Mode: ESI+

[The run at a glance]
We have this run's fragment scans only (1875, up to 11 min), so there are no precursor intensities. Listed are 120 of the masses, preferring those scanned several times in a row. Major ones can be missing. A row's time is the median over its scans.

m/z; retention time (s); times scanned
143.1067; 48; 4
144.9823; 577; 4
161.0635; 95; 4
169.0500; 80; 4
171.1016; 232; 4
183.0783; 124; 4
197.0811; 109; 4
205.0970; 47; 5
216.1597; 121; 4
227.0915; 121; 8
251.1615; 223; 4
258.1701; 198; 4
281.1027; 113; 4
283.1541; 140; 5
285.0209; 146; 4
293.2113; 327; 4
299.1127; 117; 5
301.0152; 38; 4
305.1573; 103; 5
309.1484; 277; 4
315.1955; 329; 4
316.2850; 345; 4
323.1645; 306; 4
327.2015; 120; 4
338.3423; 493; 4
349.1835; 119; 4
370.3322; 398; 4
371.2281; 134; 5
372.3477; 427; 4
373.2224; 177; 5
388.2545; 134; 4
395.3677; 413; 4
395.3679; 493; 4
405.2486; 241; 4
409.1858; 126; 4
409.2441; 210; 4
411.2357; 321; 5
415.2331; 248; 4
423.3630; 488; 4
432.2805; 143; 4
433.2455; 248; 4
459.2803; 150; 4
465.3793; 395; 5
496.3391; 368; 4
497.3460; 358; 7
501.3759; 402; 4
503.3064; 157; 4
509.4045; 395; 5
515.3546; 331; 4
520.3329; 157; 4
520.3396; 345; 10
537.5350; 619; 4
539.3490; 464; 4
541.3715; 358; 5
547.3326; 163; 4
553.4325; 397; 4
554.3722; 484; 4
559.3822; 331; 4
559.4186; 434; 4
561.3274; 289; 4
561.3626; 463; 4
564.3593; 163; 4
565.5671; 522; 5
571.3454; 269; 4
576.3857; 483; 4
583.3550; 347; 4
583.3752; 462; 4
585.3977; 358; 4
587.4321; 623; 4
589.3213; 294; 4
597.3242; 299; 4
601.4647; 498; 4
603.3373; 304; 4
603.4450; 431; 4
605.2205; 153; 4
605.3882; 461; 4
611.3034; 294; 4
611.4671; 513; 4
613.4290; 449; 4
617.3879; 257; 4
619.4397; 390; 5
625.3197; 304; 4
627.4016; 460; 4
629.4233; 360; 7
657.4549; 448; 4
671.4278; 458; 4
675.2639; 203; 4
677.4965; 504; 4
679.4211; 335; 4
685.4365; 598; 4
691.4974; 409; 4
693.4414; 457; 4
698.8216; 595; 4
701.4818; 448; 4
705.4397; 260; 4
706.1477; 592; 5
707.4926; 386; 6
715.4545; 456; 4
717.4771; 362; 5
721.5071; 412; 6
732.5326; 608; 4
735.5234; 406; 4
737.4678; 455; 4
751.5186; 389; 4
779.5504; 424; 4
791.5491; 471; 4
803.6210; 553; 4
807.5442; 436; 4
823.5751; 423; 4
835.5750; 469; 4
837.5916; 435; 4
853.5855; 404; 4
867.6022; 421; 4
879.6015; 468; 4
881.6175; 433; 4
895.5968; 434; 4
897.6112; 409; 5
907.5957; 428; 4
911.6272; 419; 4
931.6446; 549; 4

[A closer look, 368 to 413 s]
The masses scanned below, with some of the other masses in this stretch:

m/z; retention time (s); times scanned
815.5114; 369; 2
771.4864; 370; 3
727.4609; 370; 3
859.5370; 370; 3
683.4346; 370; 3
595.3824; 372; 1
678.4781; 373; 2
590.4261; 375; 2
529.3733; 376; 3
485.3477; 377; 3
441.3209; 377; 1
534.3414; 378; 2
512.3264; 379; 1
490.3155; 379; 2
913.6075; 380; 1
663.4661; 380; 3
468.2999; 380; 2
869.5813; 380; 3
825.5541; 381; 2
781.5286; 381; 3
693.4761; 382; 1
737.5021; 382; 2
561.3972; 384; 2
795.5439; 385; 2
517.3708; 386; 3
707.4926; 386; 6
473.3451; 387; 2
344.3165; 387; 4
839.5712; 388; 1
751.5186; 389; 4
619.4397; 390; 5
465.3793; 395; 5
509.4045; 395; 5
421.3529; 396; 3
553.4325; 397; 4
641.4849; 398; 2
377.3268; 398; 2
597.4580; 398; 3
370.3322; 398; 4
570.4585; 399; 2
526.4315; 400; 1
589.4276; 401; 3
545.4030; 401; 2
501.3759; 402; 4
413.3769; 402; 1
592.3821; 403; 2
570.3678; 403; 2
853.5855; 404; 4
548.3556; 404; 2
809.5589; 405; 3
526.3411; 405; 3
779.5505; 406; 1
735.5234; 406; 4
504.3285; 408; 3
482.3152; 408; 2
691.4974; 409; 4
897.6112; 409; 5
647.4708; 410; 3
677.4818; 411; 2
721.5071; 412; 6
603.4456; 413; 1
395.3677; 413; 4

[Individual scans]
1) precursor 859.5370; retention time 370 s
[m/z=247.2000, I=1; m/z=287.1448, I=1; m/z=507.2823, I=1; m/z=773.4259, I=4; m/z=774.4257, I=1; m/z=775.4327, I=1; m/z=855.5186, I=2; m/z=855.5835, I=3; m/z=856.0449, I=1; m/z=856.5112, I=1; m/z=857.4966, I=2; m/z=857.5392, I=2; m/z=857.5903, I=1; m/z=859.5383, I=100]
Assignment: Best ion formula, uncertain: C43H80NaO15+. A better scan would help confirm this.

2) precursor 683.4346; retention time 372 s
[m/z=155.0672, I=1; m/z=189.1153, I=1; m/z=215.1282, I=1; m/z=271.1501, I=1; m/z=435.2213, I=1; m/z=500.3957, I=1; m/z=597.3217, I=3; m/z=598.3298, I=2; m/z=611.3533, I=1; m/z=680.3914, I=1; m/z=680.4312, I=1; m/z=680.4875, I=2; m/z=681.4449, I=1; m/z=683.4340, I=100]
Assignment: Best ion formula, uncertain: C37H63O11+. A better scan would help confirm this.

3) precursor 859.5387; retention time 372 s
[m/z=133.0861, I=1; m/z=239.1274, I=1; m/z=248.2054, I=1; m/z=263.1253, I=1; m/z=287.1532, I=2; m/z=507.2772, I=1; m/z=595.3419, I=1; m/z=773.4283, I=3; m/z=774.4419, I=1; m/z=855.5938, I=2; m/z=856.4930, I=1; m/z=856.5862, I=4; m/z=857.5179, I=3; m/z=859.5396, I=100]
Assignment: Best ion formula, uncertain: C43H80NaO15+. A better scan would help confirm this.

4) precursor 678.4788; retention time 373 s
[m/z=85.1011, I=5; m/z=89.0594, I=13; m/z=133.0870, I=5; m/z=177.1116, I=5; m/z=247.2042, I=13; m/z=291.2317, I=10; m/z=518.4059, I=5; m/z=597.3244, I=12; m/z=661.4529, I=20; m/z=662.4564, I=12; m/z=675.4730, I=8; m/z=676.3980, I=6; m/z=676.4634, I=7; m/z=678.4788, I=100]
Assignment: Best ion formula, uncertain: C35H68NO11+. A better scan would help confirm this.

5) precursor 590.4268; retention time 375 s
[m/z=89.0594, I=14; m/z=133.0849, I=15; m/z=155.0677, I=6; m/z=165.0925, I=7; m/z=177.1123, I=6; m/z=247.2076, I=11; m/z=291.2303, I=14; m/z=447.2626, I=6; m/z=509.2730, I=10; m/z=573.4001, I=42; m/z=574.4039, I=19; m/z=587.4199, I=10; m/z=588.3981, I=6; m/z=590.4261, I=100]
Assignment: Best ion formula, uncertain: C31H60NO9+. A better scan would help confirm this.

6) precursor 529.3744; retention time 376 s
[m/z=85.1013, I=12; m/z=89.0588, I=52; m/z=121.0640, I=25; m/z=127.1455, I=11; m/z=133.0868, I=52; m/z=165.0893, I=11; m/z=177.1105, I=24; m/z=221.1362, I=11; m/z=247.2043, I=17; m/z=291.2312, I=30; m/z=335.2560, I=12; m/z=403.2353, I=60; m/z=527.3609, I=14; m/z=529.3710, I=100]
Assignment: Ion formula C29H53O8+; adduct and structure open. Another ion of the same compound would help confirm this.
Peak formulas, by exact mass: 85.1013 C6H13+ | 121.0640 C8H9O+ | 291.2312 C19H31O2+ | 529.3710 C29H53O8+ precursor

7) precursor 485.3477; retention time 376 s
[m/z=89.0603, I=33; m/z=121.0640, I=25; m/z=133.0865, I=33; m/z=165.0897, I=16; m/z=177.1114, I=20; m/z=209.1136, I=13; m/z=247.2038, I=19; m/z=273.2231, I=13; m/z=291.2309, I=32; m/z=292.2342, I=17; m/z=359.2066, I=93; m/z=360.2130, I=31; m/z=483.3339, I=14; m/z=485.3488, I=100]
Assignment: [M+H]+ of C27H48O7; a weak lead is CCCCCCCCCc1ccc(OCCOCCOCCOCCOCCOCCO)cc1 or something close to it. Likely class: Benzene and substituted derivatives. A better scan would help confirm this.
Peak formulas, by exact mass: 121.0640 C8H9O+ | 291.2309 C19H31O2+ | 359.2066 C18H31O7+ | 485.3488 C27H49O7+ precursor
Candidates for C27H48O7 [M+H]+, with the chance of each: CCCCCCCCCc1ccc(OCCOCCOCCOCCOCCOCCO)cc1 (11%) | CCCCCCC(C)(C)c1ccc(OCCOCCOCCOCCOCCOCCO)cc1 (10%) | not listed (79%)

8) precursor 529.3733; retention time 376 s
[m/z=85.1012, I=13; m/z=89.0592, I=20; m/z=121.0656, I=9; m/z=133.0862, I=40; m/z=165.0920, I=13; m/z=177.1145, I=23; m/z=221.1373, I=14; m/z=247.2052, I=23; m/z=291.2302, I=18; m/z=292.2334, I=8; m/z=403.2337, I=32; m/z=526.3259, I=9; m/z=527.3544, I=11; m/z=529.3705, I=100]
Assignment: Low-mass fragments fit 133.0862 C6H13O3+, 121.0656 C8H9O+, 89.0592 C4H9O2+, 85.1012 C6H13+. Commonly read as 133.0862 (polyethylene glycol unit), 89.0592 (polyethylene glycol unit), though other structures fit. No formula scored well. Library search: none.

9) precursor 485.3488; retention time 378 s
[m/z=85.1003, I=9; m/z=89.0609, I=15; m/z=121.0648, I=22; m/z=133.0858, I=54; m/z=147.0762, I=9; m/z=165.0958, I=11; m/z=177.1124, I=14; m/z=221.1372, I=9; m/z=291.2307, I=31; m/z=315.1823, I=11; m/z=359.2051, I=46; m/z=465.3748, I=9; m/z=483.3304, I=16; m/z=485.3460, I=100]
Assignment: Ion C27H49O7+, likely [M+H]+ of C27H48O7; structure open. A better scan would help confirm this.
Peak formulas, by exact mass: 85.1003 C6H13+ | 121.0648 C8H9O+ | 291.2307 C19H31O2+ | 359.2051 C18H31O7+ | 485.3460 C27H49O7+ precursor
Candidates for C27H48O7 [M+H]+, with the chance of each: CCCCCCCCCc1ccc(OCCOCCOCCOCCOCCOCCO)cc1 (10%) | CCCCCCC(C)(C)c1ccc(OCCOCCOCCOCCOCCOCCO)cc1 (9%) | not listed (81%)

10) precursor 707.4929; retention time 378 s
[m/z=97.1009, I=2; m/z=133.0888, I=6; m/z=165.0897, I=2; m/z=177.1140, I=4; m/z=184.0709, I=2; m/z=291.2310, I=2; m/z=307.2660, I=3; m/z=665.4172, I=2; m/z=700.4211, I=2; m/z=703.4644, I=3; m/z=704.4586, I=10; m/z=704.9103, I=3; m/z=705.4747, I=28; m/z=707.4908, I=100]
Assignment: Best ion formula, uncertain: C46H69NaO2P+. A better scan would help confirm this.

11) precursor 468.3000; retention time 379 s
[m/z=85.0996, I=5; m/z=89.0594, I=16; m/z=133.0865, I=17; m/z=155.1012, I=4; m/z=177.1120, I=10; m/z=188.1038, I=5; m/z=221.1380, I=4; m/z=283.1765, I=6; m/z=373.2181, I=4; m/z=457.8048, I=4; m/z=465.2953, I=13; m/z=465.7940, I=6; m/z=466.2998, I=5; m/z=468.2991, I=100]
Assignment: Low-mass fragments fit 133.0865 C6H13O3+, 89.0594 C4H9O2+. Commonly read as 133.0865 (polyethylene glycol unit), 89.0594 (polyethylene glycol unit), though other structures fit. No formula scored well. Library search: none.

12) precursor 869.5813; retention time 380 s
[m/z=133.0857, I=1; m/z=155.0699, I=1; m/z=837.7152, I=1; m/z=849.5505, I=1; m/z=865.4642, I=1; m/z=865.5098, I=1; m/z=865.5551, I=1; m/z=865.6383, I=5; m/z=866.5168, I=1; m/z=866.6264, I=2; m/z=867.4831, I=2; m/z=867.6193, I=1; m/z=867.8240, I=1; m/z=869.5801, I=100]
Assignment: Best ion formula, uncertain: C42H86NaO16+. Another ion of the same compound would help confirm this.

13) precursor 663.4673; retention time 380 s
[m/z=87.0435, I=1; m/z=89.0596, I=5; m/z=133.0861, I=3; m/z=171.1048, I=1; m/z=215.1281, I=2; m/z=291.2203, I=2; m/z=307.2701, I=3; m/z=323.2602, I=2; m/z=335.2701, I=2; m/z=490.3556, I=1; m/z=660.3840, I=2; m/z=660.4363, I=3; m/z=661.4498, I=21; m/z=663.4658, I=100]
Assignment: Best ion formula, uncertain: C33H68NaO11+. Another ion of the same compound would help confirm this.

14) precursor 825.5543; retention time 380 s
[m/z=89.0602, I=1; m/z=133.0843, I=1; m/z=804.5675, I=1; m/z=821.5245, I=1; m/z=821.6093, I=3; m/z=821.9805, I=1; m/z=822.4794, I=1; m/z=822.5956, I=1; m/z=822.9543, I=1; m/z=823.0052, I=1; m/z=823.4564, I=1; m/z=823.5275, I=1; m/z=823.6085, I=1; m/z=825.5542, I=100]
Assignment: Best ion formula, uncertain: C40H82NaO15+. Another ion of the same compound would help confirm this.

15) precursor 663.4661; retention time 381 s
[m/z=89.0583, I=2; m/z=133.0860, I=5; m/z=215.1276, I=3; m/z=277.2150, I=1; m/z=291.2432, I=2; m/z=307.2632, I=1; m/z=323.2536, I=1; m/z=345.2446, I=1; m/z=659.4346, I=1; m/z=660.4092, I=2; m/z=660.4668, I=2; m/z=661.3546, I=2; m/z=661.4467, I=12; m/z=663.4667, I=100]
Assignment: Ion formula C33H68NaO11+; adduct and structure open. Another ion of the same compound would help confirm this.

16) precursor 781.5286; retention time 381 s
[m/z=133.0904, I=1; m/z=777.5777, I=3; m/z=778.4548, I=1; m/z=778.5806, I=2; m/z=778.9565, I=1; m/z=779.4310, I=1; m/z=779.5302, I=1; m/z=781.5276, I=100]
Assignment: Best ion formula, uncertain: C38H78NaO14+. Another ion of the same compound would help confirm this.

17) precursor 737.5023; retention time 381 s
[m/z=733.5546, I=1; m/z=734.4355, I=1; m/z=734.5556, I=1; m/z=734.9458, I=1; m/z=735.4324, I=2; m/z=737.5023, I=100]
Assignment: Best ion formula, uncertain: C36H74NaO13+. A better scan would help confirm this.

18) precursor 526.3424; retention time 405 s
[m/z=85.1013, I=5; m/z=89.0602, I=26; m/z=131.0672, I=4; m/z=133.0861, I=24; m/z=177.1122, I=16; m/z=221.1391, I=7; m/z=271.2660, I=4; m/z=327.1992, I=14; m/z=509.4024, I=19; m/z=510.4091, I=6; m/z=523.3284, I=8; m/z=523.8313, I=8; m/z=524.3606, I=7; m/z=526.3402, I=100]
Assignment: Low-mass fragments fit 133.0861 C6H13O3+, 89.0602 C4H9O2+, 85.1013 C6H13+. Commonly read as 133.0861 (polyethylene glycol unit), 89.0602 (polyethylene glycol unit), though other structures fit. No formula scored well. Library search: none.

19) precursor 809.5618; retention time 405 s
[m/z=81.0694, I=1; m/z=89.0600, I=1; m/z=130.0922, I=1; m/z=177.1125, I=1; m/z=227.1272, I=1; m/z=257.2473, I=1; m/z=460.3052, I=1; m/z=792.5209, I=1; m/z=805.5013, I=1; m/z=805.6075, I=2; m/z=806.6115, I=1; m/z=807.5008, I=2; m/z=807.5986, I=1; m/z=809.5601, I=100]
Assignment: Low-mass fragments fit 89.0600 C4H9O2+, 81.0694 C6H9+. Commonly read as 89.0600 (polyethylene glycol unit), though other structures fit. No formula scored well. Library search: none.

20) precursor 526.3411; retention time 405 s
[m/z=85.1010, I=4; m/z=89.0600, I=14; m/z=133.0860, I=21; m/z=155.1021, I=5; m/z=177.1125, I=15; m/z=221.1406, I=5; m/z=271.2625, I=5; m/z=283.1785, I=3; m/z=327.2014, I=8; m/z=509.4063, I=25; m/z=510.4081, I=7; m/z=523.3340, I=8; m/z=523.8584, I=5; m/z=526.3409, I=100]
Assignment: Low-mass fragments fit 133.0860 C6H13O3+, 89.0600 C4H9O2+, 85.1010 C6H13+. Commonly read as 133.0860 (polyethylene glycol unit), 89.0600 (polyethylene glycol unit), though other structures fit. No formula scored well. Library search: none.

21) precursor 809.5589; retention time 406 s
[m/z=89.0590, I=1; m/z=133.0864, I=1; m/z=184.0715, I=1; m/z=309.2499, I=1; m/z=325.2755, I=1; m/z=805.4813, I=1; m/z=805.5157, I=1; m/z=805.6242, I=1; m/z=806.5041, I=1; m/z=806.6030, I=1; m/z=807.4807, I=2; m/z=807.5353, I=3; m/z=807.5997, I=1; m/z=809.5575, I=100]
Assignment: Low-mass fragments fit 133.0864 C6H13O3+, 89.0590 C4H9O2+. Commonly read as 133.0864 (polyethylene glycol unit), 89.0590 (polyethylene glycol unit), though other structures fit. No formula scored well. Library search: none.

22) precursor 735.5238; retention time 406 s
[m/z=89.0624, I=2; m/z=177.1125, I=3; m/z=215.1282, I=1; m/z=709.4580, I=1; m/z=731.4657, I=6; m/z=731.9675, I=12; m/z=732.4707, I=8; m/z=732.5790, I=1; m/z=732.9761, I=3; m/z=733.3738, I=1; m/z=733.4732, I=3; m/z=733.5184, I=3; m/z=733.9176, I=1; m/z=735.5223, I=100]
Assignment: Best ion formula, uncertain: C37H76NaO12+. Another ion of the same compound would help confirm this.

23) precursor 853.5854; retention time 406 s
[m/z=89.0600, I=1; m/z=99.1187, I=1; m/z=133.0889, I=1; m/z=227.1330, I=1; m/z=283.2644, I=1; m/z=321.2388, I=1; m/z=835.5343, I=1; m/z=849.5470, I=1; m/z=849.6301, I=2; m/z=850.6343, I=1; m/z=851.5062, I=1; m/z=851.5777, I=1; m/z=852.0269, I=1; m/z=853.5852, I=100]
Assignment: Best ion formula, uncertain: C42H86NaO15+. Another ion of the same compound would help confirm this.

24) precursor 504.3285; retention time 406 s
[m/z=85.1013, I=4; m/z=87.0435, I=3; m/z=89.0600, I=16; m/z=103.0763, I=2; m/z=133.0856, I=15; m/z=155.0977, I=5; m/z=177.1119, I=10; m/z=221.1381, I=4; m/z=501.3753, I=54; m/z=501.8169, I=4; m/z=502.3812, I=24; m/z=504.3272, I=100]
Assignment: Low-mass fragments fit 89.0600 C4H9O2+, 87.0435 C4H7O2+, 85.1013 C6H13+. Commonly read as 89.0600 (polyethylene glycol unit), though other structures fit. No formula scored well. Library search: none.

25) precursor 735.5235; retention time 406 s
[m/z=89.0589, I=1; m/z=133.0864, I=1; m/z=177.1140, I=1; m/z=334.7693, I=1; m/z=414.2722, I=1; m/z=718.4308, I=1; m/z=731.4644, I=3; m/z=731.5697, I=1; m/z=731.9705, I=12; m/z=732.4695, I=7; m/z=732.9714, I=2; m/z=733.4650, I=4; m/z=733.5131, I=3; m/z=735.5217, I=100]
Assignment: Best ion formula, uncertain: C37H76NaO12+. Another ion of the same compound would help confirm this.

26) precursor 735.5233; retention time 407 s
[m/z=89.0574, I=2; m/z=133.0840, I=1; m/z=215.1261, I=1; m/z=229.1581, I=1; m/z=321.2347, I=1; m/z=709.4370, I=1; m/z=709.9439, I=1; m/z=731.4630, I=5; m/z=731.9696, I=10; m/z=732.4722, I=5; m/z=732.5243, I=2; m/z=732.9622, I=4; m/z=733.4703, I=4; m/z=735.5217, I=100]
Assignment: Best ion formula, uncertain: C37H76NaO12+. Another ion of the same compound would help confirm this.

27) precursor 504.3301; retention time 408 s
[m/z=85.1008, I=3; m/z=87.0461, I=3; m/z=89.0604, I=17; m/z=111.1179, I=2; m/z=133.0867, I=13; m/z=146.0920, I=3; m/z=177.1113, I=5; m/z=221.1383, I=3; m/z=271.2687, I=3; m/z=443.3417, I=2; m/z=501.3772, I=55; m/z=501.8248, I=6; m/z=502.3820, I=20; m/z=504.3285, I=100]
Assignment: Low-mass fragments fit 133.0867 C6H13O3+, 89.0604 C4H9O2+, 85.1008 C6H13+. Commonly read as 133.0867 (polyethylene glycol unit), 89.0604 (polyethylene glycol unit), though other structures fit. No formula scored well. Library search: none.

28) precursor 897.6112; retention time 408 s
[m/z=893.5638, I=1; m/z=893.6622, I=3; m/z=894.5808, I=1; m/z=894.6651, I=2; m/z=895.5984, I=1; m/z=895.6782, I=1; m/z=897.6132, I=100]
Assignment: Best ion formula, uncertain: C44H90NaO16+. Another ion of the same compound would help confirm this.

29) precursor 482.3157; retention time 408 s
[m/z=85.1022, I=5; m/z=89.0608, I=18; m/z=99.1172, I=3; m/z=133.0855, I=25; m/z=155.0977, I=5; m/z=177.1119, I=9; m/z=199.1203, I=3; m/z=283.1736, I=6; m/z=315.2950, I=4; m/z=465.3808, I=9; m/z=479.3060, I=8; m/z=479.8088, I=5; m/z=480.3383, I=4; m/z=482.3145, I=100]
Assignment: Low-mass fragments fit 99.1172 C7H15+. No formula scored well. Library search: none.

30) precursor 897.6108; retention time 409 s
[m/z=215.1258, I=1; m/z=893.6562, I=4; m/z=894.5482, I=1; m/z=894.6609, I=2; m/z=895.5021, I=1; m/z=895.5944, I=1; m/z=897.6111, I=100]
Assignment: Best ion formula, uncertain: C44H90NaO16+. Another ion of the same compound would help confirm this.

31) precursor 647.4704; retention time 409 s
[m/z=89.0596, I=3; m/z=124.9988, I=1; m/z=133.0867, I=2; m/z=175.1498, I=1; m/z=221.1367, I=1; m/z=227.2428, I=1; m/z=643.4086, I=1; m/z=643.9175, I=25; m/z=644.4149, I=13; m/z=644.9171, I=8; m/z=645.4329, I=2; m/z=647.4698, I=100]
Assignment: Low-mass fragments fit 133.0867 C6H13O3+, 89.0596 C4H9O2+. No formula scored well. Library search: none.

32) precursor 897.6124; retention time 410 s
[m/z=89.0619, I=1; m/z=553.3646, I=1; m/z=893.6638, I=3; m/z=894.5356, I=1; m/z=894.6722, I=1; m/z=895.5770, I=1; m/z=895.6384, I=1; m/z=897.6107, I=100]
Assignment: Best ion formula, uncertain: C44H90NaO16+. Another ion of the same compound would help confirm this.

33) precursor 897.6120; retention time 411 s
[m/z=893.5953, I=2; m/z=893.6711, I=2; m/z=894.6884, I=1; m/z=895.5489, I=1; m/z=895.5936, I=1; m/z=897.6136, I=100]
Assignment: Best ion formula, uncertain: C44H90NaO16+. Another ion of the same compound would help confirm this.

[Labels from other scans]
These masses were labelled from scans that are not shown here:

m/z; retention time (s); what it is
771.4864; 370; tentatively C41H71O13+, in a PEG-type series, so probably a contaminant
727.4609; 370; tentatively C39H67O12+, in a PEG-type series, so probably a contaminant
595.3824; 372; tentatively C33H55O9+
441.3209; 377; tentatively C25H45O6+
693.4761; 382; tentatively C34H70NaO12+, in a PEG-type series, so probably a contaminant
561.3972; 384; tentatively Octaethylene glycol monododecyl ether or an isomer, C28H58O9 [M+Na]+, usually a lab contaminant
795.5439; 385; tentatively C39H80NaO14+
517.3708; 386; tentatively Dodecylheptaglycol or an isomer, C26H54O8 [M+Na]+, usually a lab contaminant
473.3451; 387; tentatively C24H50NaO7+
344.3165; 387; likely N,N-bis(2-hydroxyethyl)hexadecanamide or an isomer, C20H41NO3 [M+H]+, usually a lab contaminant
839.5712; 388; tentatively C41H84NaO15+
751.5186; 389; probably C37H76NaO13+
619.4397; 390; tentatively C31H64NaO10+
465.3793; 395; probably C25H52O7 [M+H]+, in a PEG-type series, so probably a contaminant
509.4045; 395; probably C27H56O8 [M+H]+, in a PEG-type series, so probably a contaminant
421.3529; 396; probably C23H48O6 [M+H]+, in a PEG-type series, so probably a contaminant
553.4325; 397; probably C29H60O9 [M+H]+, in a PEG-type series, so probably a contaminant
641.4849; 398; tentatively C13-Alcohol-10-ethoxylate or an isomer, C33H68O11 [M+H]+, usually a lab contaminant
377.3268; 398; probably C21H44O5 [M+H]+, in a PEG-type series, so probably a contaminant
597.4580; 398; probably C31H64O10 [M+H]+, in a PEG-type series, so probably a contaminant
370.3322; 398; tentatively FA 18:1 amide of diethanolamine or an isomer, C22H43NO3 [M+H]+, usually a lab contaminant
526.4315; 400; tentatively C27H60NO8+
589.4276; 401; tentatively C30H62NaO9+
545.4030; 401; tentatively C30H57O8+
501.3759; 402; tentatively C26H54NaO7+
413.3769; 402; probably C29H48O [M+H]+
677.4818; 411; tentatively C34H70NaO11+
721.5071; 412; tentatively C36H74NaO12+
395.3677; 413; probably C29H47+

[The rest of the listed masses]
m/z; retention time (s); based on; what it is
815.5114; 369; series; likely a PEG-type polymer or detergent, one of a series with steps of C2H4O
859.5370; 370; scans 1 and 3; tentatively C43H80NaO15+, in a PEG-type series, so probably a contaminant
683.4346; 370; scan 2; tentatively C37H63O11+, in a PEG-type series, so probably a contaminant
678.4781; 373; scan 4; tentatively C35H68NO11+
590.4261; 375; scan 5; tentatively C31H60NO9+
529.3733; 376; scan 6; probably C29H53O8+
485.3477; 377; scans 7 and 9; tentatively CCCCCCCCCc1ccc(OCCOCCOCCOCCOCCOCCO)cc1 or an isomer, C27H48O7 [M+H]+, usually a lab contaminant
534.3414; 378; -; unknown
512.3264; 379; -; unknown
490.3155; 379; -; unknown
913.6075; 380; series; likely a PEG-type polymer or detergent, one of a series with steps of C2H4O
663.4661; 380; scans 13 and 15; tentatively C33H68NaO11+
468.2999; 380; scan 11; unknown
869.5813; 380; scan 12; tentatively C42H86NaO16+, in a PEG-type series, so probably a contaminant
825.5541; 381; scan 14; tentatively C40H82NaO15+, in a PEG-type series, so probably a contaminant
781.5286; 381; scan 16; tentatively C38H78NaO14+, in a PEG-type series, so probably a contaminant
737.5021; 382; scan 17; tentatively C36H74NaO13+, in a PEG-type series, so probably a contaminant
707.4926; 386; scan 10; tentatively C46H69NaO2P+
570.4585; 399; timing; probably [M+NH4]+ of the molecule that gives 553.4325 (C29H60O9), in a PEG-type series, so probably a contaminant
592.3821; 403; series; likely a PEG-type polymer or detergent, one of a series with steps of C2H4O
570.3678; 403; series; likely a PEG-type polymer or detergent, one of a series with steps of C2H4O
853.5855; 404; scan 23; tentatively C42H86NaO15+
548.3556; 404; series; likely a PEG-type polymer or detergent, one of a series with steps of C2H4O
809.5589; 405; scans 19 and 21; unknown
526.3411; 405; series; likely a PEG-type polymer or detergent, one of a series with steps of C2H4O
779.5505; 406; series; likely a PEG-type polymer or detergent, one of a series with steps of C2H4O
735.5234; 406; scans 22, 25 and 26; tentatively C37H76NaO12+, in a PEG-type series, so probably a contaminant
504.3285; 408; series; likely a PEG-type polymer or detergent, one of a series with steps of C2H4O
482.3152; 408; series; likely a PEG-type polymer or detergent, one of a series with steps of C2H4O
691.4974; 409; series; likely a PEG-type polymer or detergent, one of a series with steps of C2H4O
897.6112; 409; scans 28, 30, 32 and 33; tentatively C44H90NaO16+
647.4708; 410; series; likely a PEG-type polymer or detergent, one of a series with steps of C2H4O
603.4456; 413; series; likely a PEG-type polymer or detergent, one of a series with steps of C2H4O

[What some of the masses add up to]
- At 397 s, 2 masses probably come from one molecule, C29H60O9, in a PEG-type series, so probably a contaminant: 553.4325 [M+H]+ and 570.4585 [M+NH4]+.